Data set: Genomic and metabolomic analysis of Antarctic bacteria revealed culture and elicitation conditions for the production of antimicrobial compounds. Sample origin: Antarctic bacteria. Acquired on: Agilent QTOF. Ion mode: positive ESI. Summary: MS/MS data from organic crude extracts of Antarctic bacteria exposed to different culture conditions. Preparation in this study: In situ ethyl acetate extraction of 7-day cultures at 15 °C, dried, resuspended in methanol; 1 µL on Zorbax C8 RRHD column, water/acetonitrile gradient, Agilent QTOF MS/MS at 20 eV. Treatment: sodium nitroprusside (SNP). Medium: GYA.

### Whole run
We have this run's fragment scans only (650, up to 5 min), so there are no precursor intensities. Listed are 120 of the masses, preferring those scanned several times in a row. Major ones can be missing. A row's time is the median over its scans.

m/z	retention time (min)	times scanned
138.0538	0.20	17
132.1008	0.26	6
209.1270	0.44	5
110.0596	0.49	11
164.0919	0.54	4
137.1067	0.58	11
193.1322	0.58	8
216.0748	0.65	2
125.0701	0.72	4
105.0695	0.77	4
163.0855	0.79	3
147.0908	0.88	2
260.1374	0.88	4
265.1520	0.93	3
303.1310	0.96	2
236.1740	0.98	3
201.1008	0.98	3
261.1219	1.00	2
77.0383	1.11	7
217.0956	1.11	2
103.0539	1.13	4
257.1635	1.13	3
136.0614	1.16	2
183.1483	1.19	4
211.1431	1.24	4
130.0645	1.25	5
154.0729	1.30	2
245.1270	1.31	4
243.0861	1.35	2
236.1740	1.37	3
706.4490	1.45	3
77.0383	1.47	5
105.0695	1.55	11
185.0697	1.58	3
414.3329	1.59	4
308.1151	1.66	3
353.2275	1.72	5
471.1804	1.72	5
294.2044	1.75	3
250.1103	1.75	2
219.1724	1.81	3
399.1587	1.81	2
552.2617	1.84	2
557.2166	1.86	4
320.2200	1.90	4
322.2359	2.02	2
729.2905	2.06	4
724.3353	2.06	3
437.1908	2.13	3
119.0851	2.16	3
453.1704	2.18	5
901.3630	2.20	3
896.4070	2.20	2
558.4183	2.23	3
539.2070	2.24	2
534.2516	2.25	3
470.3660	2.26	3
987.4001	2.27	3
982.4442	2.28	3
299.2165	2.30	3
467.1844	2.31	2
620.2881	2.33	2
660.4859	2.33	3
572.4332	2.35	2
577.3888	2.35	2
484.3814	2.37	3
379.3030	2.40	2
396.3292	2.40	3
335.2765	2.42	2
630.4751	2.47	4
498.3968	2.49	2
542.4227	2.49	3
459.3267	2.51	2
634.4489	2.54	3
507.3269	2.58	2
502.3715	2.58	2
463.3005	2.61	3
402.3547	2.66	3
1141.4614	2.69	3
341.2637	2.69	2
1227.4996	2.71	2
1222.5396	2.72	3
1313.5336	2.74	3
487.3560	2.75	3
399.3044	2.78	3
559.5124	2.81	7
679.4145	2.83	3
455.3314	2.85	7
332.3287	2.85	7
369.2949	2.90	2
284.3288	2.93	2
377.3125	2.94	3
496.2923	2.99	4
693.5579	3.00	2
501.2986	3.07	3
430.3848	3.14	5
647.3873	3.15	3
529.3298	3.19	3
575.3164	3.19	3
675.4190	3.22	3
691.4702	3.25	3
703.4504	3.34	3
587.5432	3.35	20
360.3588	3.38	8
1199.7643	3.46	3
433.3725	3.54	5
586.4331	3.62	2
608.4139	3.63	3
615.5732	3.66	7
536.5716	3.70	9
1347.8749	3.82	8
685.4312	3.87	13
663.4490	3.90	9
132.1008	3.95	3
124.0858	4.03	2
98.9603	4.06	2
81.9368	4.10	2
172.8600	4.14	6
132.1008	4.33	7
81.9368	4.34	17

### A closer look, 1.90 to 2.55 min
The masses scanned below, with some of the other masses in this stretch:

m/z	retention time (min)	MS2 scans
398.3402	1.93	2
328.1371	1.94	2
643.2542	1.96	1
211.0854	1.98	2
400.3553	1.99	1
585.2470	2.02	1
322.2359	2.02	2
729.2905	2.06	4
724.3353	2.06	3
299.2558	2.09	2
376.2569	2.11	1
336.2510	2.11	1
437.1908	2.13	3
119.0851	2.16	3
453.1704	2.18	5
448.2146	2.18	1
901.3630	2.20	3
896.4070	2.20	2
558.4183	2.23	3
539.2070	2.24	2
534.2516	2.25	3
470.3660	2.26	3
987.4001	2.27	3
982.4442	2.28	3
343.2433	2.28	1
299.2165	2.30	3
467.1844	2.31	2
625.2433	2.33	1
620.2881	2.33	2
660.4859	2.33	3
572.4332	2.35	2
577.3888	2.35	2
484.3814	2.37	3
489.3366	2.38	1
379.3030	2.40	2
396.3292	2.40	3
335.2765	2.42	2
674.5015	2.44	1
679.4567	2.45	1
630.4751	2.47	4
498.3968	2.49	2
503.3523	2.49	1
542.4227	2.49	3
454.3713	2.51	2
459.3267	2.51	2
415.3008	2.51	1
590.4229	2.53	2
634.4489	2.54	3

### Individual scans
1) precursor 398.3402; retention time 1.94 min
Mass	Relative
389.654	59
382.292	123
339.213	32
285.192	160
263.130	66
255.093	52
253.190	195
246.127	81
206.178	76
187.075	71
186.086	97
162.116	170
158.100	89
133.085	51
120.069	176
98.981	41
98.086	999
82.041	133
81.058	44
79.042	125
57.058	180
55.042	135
The ion is C27H44NO+. This scan alone may not settle the call.

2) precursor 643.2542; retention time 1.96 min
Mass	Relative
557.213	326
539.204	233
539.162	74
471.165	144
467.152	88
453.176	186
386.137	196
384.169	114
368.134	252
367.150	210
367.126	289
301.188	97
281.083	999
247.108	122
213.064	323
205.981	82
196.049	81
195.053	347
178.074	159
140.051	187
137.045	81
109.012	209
Likely CC(O)CC(=O)OC(C)CC(=O)OC(C)CC(=O)OC(C)CC(=O)OC(C)CC(=O)OC(C)CC(=O)OC(C)CC(=O)O (C28H44O15, [M+Na]+). Likely class: Carboxylic acids and derivatives. This scan alone may not settle the call.
Candidates for C28H44O15 [M+Na]+, with the chance of each:
  CC(O)CC(=O)OC(C)CC(=O)OC(C)CC(=O)OC(C)CC(=O)OC(C)CC(=O)OC(C)CC(=O)OC(C)CC(=O)O, p=0.75
  not listed, p=0.25
Peak formulas, by exact mass:
  109.012 C2H5O5+
  137.045 C4H9O5+
  367.126 C14H23O11+
  467.152 C20H28NaO11+ (loss of C8H16O4)
  539.204 C24H36NaO12+ (loss of C4H8O3)
  557.213 C24H38NaO13+ (loss of C4H6O2)

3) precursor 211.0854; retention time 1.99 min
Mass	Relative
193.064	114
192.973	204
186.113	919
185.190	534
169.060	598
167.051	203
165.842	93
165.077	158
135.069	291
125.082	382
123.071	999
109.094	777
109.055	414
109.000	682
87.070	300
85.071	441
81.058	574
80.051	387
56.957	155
Tentative composition C13H11N2O+. This scan alone may not settle the call.

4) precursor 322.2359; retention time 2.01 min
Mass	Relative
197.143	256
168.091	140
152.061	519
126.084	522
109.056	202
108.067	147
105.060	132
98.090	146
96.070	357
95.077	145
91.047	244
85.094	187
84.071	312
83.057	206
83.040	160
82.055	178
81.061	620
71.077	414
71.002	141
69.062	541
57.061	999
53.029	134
Tentative composition C19H32NO3+. This scan alone may not settle the call. Some main peaks are unassigned, so the spectrum may be mixed.

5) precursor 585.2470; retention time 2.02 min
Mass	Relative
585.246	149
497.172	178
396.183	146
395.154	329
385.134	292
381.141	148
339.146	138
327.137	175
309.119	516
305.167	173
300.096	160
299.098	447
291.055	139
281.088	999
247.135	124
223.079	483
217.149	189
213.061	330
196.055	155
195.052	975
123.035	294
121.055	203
Ion C26H42NaO13+, likely [M+Na]+ of C26H42O13; structure open. Likely class: Carboxylic acids and derivatives. This scan alone may not settle the call.
Candidates for C26H42O13 [M+Na]+, with the chance of each:
  CCOC(=O)CC(C)OC(=O)CC(C)OC(=O)CC(C)OC(=O)CC(C)OC(=O)CC(C)OC(=O)CC(C)O (in silico), p=0.14
  not listed, p=0.86
Peak formulas, by exact mass:
  213.061 C6H13O8+
  223.079 C8H15O7+
  281.088 C10H17O9+
  291.055 C7H15O12+
  299.098 C10H19O10+
  309.119 C12H21O9+
  381.141 C15H25O11+
  585.246 precursor

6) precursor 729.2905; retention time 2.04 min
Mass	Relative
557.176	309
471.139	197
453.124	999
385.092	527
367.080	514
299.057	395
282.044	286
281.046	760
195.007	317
Ion C32H50NaO17+, likely [M+Na]+ of C32H50O17; structure open. This scan alone may not settle the call.
Candidates for C32H50O17 [M+Na]+, with the chance of each:
  CC(O)CC(=O)OC(C)CC(=O)OC(C)CC(=O)OC(C)CC(=O)OC(C)CC(=O)OC(C)CC(=O)OC(C)CC(=O)OC(C)CC(=O)O (in silico), p=0.17
  not listed, p=0.83

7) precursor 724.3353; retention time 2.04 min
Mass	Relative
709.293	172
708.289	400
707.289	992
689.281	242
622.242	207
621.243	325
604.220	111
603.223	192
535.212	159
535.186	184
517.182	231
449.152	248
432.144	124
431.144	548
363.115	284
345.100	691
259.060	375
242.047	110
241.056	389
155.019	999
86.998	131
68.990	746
Elutes with scan 6, and together they fit one molecule, C32H50O17, as [M+Na]+ there and [M+NH4]+ here. That would make the ion C32H54NO17+.
Peak formulas, by exact mass:
  241.056 C7H13O9+
  242.047 C6H12NO9+
  259.060 C14H11O5+
  345.100 C11H21O12+
  535.186 C19H35O17+ (loss of C13H19N)
  621.243 C27H41O16+ (loss of C5H13NO)
  622.242 C30H40NO13+

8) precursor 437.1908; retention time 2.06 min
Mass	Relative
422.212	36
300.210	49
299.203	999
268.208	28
Tentative composition C24H30NaO6+. This ion alone may not settle the call.

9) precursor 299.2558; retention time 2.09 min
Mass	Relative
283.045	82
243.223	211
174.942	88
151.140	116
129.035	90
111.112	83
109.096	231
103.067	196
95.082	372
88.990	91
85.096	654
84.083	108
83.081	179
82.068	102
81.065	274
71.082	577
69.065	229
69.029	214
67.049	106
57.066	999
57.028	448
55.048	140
Tentative composition C18H35O3+. This scan alone may not settle the call. Some main peaks are unassigned, so the spectrum may be mixed.

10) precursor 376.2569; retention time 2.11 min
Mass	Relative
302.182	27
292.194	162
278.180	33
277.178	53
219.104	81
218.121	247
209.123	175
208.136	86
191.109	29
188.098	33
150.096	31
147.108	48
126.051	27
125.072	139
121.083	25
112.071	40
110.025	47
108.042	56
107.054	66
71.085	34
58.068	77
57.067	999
Tentative composition C21H34N3O3+. This scan alone may not settle the call. Some main peaks are unassigned, so the spectrum may be mixed.

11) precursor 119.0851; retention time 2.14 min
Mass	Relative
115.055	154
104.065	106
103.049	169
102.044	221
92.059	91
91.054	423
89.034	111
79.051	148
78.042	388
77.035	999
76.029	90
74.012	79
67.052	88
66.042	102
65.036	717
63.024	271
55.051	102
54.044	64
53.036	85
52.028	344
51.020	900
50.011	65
The ion is C9H11+. This scan alone may not settle the call. Some main peaks are unassigned, so the spectrum may be mixed.

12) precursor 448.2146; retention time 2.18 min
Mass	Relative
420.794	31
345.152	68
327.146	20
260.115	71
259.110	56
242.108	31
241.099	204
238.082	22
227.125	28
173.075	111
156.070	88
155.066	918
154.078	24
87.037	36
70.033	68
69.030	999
The ion is C20H34NO10+. This scan alone may not settle the call. Some main peaks are unassigned, so the spectrum may be mixed.

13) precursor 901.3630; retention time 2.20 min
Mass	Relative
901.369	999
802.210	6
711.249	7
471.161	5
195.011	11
Likely CC(O)CC(=O)OC(C)CC(=O)OC(C)CC(=O)OC(C)CC(=O)OC(C)CC(=O)OC(C)CC(=O)OC(C)CC(=O)OC(C)CC(=O)OC(C)CC(=O)OC(C)CC(=O)O (C40H62O21, [M+Na]+). Likely class: Carboxylic acids and derivatives. This scan alone may not settle the call.
Candidates for C40H62O21 [M+Na]+, with the chance of each:
  CC(O)CC(=O)OC(C)CC(=O)OC(C)CC(=O)OC(C)CC(=O)OC(C)CC(=O)OC(C)CC(=O)OC(C)CC(=O)OC(C)CC(=O)OC(C)CC(=O)OC(C)CC(=O)O, p=0.71
  not listed, p=0.29
Peak formulas, by exact mass:
  711.249 C31H44NaO17+ (loss of C9H18O4)
  901.369 precursor

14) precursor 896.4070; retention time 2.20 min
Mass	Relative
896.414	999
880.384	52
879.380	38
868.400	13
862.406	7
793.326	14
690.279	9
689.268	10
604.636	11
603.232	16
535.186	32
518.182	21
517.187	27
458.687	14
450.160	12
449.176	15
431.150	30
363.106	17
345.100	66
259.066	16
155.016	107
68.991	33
Comes out with scan 13, and together they fit one molecule, C40H62O21, as [M+Na]+ there and [M+NH4]+ here. So this ion is probably C40H66NO21+.
Peak formulas, by exact mass:
  259.066 C7H15O10+
  345.100 C11H21O12+
  363.106 C18H19O8+
  450.160 C18H28NO12+
  517.187 C23H33O13+
  518.182 C22H32NO13+
  535.186 C19H35O17+
  689.268 C31H45O17+
  690.279 C27H48NO19+
  793.326 C39H53O17+
  879.380 C40H63O21+ (loss of NH3)
  880.384 C39H62NO21+ (loss of CH4)
  896.414 precursor

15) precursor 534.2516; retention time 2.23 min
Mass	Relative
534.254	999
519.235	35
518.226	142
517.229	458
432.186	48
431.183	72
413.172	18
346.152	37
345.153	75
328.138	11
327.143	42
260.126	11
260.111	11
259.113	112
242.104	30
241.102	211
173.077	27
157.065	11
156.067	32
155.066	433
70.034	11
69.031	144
The ion is C24H40NO12+. This scan alone may not settle the call.
Peak formulas, by exact mass:
  241.102 C19H13+
  259.113 C19H15O+
  327.143 C16H23O7+
  345.153 C16H25O8+ (loss of C8H15NO4)
  346.152 C15H24NO8+ (loss of C9H16O4)
  432.186 C19H30NO10+ (loss of C5H10O2)
  517.229 C24H37O12+ (loss of NH3)
  518.226 C23H36NO12+ (loss of CH4)
  534.254 precursor

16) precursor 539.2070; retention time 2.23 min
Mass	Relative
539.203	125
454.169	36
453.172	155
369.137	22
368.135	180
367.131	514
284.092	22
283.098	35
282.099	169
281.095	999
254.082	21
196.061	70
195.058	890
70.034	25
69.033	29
The ion is C24H36NaO12+. This scan alone may not settle the call. Some main peaks are unassigned, so the spectrum may be mixed.

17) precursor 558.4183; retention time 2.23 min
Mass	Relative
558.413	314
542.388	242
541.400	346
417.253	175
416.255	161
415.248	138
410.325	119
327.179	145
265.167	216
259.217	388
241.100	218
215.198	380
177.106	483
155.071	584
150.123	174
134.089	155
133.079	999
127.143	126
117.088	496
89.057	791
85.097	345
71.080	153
The ion is C27H60NO10+. This scan alone may not settle the call. Some main peaks are unassigned, so the spectrum may be mixed.

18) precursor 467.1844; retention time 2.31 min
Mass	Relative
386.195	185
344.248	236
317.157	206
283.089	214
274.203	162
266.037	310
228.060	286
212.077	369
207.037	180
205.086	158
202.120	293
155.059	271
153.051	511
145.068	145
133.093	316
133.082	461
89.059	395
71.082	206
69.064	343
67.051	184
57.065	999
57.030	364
By mass alone: 89.059 C4H9O2+. Often a marker: 89.059 (polyethylene glycol unit); isomers are possible.

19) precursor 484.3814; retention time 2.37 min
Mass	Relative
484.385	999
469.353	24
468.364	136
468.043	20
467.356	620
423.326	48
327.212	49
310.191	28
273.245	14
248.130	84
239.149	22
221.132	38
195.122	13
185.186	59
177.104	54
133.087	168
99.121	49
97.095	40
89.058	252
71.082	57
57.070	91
The ion is C24H54NO8+. Likely class: Organooxygen compounds.
Peak formulas, by exact mass:
  57.070 C4H9+
  89.058 C4H9O2+
  423.326 C22H47O7+ (loss of C2H7NO)
  467.356 C24H51O8+ (loss of NH3)
  484.385 precursor

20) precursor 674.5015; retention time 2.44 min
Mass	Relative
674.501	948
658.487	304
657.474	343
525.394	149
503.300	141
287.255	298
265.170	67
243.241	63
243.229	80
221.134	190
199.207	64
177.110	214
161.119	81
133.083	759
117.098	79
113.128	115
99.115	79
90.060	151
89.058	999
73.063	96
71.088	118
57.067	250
Ion C33H72NO12+, likely [M+NH4]+ of C33H68O12; structure open. Likely class: Organooxygen compounds.
Candidates for C33H68O12 [M+NH4]+, with the chance of each:
  CCCCCCCCCCCOCCOCCOCCOCCOCCOCCOCCOCCOCCOCCOCCO, p=0.35
  not listed, p=0.65
Peak formulas, by exact mass:
  73.063 C4H9O+
  89.058 C4H9O2+
  99.115 C7H15+
  177.110 C8H17O4+
  243.229 C15H31O2+
  287.255 C17H35O3+
  503.300 C22H47O12+ (loss of C11H25N)
  525.394 C27H57O9+ (loss of C6H15NO3)
  657.474 C33H69O12+ (loss of NH3)
  674.501 precursor

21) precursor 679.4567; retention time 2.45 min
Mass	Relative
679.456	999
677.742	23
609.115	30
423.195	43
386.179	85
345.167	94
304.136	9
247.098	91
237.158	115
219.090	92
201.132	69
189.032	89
Elutes with scan 20, and the two masses fit one molecule, C33H68O12, as [M+NH4]+ there and [M+Na]+ here. So this ion is probably C33H68NaO12+.
Peak formulas, by exact mass:
  247.098 C14H15O4+
  679.456 precursor

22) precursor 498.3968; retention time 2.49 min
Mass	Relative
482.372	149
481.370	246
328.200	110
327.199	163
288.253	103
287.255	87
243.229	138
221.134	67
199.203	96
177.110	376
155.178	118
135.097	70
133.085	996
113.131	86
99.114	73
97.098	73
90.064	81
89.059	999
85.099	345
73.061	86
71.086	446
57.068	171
Tentatively CCCCCCCCCCCOCCOCCOCCOCCOCCOCCOCCO or a related isomer (C25H52O8, [M+NH4]+).
Peak formulas, by exact mass:
  71.086 C5H11+
  89.059 C4H9O2+
  113.131 C8H17+
  133.085 C6H13O3+
  155.178 C11H23+
  177.110 C8H17O4+
  243.229 C15H31O2+
  327.199 C14H31O8+ (loss of C11H25N)
  481.370 C25H53O8+ (loss of NH3)
  482.372 C24H52NO8+ (loss of CH4)

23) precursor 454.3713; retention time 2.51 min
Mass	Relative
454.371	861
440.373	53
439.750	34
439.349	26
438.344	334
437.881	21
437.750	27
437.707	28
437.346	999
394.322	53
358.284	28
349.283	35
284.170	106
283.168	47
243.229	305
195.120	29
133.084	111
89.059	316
The ion is C23H52NO7+. Likely class: Organooxygen compounds.
Peak formulas, by exact mass:
  89.059 C4H9O2+
  133.084 C6H13O3+
  243.229 C15H31O2+
  284.170 C11H26NO7+ (loss of C12H26)
  437.346 C23H49O7+ (loss of NH3)
  438.344 C22H48NO7+ (loss of CH4)
  454.371 precursor

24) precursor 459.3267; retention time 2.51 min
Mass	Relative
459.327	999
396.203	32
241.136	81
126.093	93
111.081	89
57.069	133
Ion C23H48NaO7+, likely [M+Na]+ of C23H48O7; structure open. Likely class: Organooxygen compounds. This ion alone may not settle the call.
Peak formulas, by exact mass:
  57.069 C4H9+
  111.081 C7H11O+
  459.327 precursor

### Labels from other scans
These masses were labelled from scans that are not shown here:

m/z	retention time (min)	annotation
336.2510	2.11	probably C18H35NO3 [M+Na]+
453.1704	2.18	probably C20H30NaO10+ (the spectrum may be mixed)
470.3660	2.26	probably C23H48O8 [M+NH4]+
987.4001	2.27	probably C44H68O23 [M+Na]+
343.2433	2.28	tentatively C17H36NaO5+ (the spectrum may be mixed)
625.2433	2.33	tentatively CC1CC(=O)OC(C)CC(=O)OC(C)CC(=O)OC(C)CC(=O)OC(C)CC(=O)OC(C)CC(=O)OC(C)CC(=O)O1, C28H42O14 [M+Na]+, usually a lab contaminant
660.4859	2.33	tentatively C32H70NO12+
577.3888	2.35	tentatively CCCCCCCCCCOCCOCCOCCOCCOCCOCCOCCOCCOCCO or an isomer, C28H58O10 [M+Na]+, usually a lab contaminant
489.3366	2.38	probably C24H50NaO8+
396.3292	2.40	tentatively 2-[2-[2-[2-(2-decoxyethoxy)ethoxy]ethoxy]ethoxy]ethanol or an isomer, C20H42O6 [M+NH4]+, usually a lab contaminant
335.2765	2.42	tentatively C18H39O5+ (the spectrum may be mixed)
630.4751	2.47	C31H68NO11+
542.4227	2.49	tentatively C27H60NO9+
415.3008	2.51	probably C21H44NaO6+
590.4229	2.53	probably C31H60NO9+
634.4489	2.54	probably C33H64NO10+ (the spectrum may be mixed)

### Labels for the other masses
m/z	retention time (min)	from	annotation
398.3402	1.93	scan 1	probably C27H44NO+
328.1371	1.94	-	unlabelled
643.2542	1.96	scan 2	likely CC(O)CC(=O)OC(C)CC(=O)OC(C)CC(=O)OC(C)CC(=O)OC(C)CC(=O)OC(C)CC(=O)OC(C)CC(=O)O, C28H44O15 [M+Na]+, usually a lab contaminant
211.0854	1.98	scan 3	tentatively C13H11N2O+
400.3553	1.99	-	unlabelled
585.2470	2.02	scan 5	probably C26H42O13 [M+Na]+
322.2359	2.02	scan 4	tentatively C19H32NO3+ (the spectrum may be mixed)
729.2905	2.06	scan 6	probably C32H50O17 [M+Na]+
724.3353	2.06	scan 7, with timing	probably [M+NH4]+ of the molecule that gives 729.2905 (C32H50O17)
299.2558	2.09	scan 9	tentatively C18H35O3+ (the spectrum may be mixed)
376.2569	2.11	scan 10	tentatively C21H34N3O3+ (the spectrum may be mixed)
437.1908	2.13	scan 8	tentatively C24H30NaO6+
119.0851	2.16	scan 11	probably C9H11+ (the spectrum may be mixed)
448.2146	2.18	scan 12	probably C20H34NO10+ (the spectrum may be mixed)
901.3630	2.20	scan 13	likely CC(O)CC(=O)OC(C)CC(=O)OC(C)CC(=O)OC(C)CC(=O)OC(C)CC(=O)OC(C)CC(=O)OC(C)CC(=O)OC(C)CC(=O)OC(C)CC(=O)OC(C)CC(=O)O, C40H62O21 [M+Na]+
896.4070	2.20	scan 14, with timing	probably [M+NH4]+ of the molecule that gives 901.3630 (C40H62O21)
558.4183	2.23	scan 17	probably C27H60NO10+ (the spectrum may be mixed)
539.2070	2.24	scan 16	probably C24H36NaO12+ (the spectrum may be mixed)
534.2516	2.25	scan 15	probably C24H40NO12+
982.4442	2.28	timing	probably [M+NH4]+ of the molecule that gives 987.4001 (C44H68O23)
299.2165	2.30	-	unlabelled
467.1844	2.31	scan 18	unlabelled
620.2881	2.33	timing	probably [M+NH4]+ of the molecule that gives 625.2433 (C28H42O14), usually a lab contaminant
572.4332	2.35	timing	probably [M+NH4]+ of the molecule that gives 577.3888 (tentatively CCCCCCCCCCOCCOCCOCCOCCOCCOCCOCCOCCOCCO or an isomer), usually a lab contaminant
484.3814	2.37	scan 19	C24H54NO8+
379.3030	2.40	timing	probably [M+H]+ of the molecule that gives 396.3292 (C20H42O6), usually a lab contaminant
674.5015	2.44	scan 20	probably C33H68O12 [M+NH4]+
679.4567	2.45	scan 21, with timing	probably [M+Na]+ of the molecule that gives 674.5015 (C33H68O12)
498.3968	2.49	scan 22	tentatively CCCCCCCCCCCOCCOCCOCCOCCOCCOCCOCCO or an isomer, C25H52O8 [M+NH4]+, usually a lab contaminant
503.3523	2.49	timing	probably [M+Na]+ of the molecule that gives 498.3968 (tentatively CCCCCCCCCCCOCCOCCOCCOCCOCCOCCOCCO or an isomer), usually a lab contaminant
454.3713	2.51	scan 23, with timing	probably [M+NH4]+ of the molecule that gives 459.3267 (C23H48O7)
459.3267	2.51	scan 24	probably C23H48O7 [M+Na]+

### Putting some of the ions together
- At 2.06 min, 2 masses probably come from one molecule, C32H50O17: 729.2905 [M+Na]+ and 724.3353 [M+NH4]+.
- At 2.20 min, 2 masses probably come from one molecule, likely CC(O)CC(=O)OC(C)CC(=O)OC(C)CC(=O)OC(C)CC(=O)OC(C)CC(=O)OC(C)CC(=O)OC(C)CC(=O)OC(C)CC(=O)OC(C)CC(=O)OC(C)CC(=O)O (C40H62O21): 901.3630 [M+Na]+ and 896.4070 [M+NH4]+.
- At 2.27 min, 2 masses probably come from one molecule, C44H68O23: 987.4001 [M+Na]+ and 982.4442 [M+NH4]+.
- At 2.33 min, 2 masses probably come from one molecule, tentatively CC1CC(=O)OC(C)CC(=O)OC(C)CC(=O)OC(C)CC(=O)OC(C)CC(=O)OC(C)CC(=O)OC(C)CC(=O)O1 (C28H42O14), usually a lab contaminant: 625.2433 [M+Na]+ and 620.2881 [M+NH4]+.
- At 2.35 min, 2 masses probably come from one molecule, tentatively CCCCCCCCCCOCCOCCOCCOCCOCCOCCOCCOCCOCCO or an isomer (C28H58O10), usually a lab contaminant: 577.3888 [M+Na]+ and 572.4332 [M+NH4]+.
- At 2.40 min, 2 masses probably come from one molecule, tentatively 2-[2-[2-[2-(2-decoxyethoxy)ethoxy]ethoxy]ethoxy]ethanol or an isomer (C20H42O6), usually a lab contaminant: 396.3292 [M+NH4]+ and 379.3030 [M+H]+.
- At 2.44 min, 2 masses probably come from one molecule, C33H68O12: 674.5015 [M+NH4]+ and 679.4567 [M+Na]+.
- At 2.49 min, 2 masses probably come from one molecule, tentatively CCCCCCCCCCCOCCOCCOCCOCCOCCOCCOCCO or an isomer (C25H52O8), usually a lab contaminant: 498.3968 [M+NH4]+ and 503.3523 [M+Na]+.
- At 2.51 min, 2 masses probably come from one molecule, C23H48O7: 459.3267 [M+Na]+ and 454.3713 [M+NH4]+.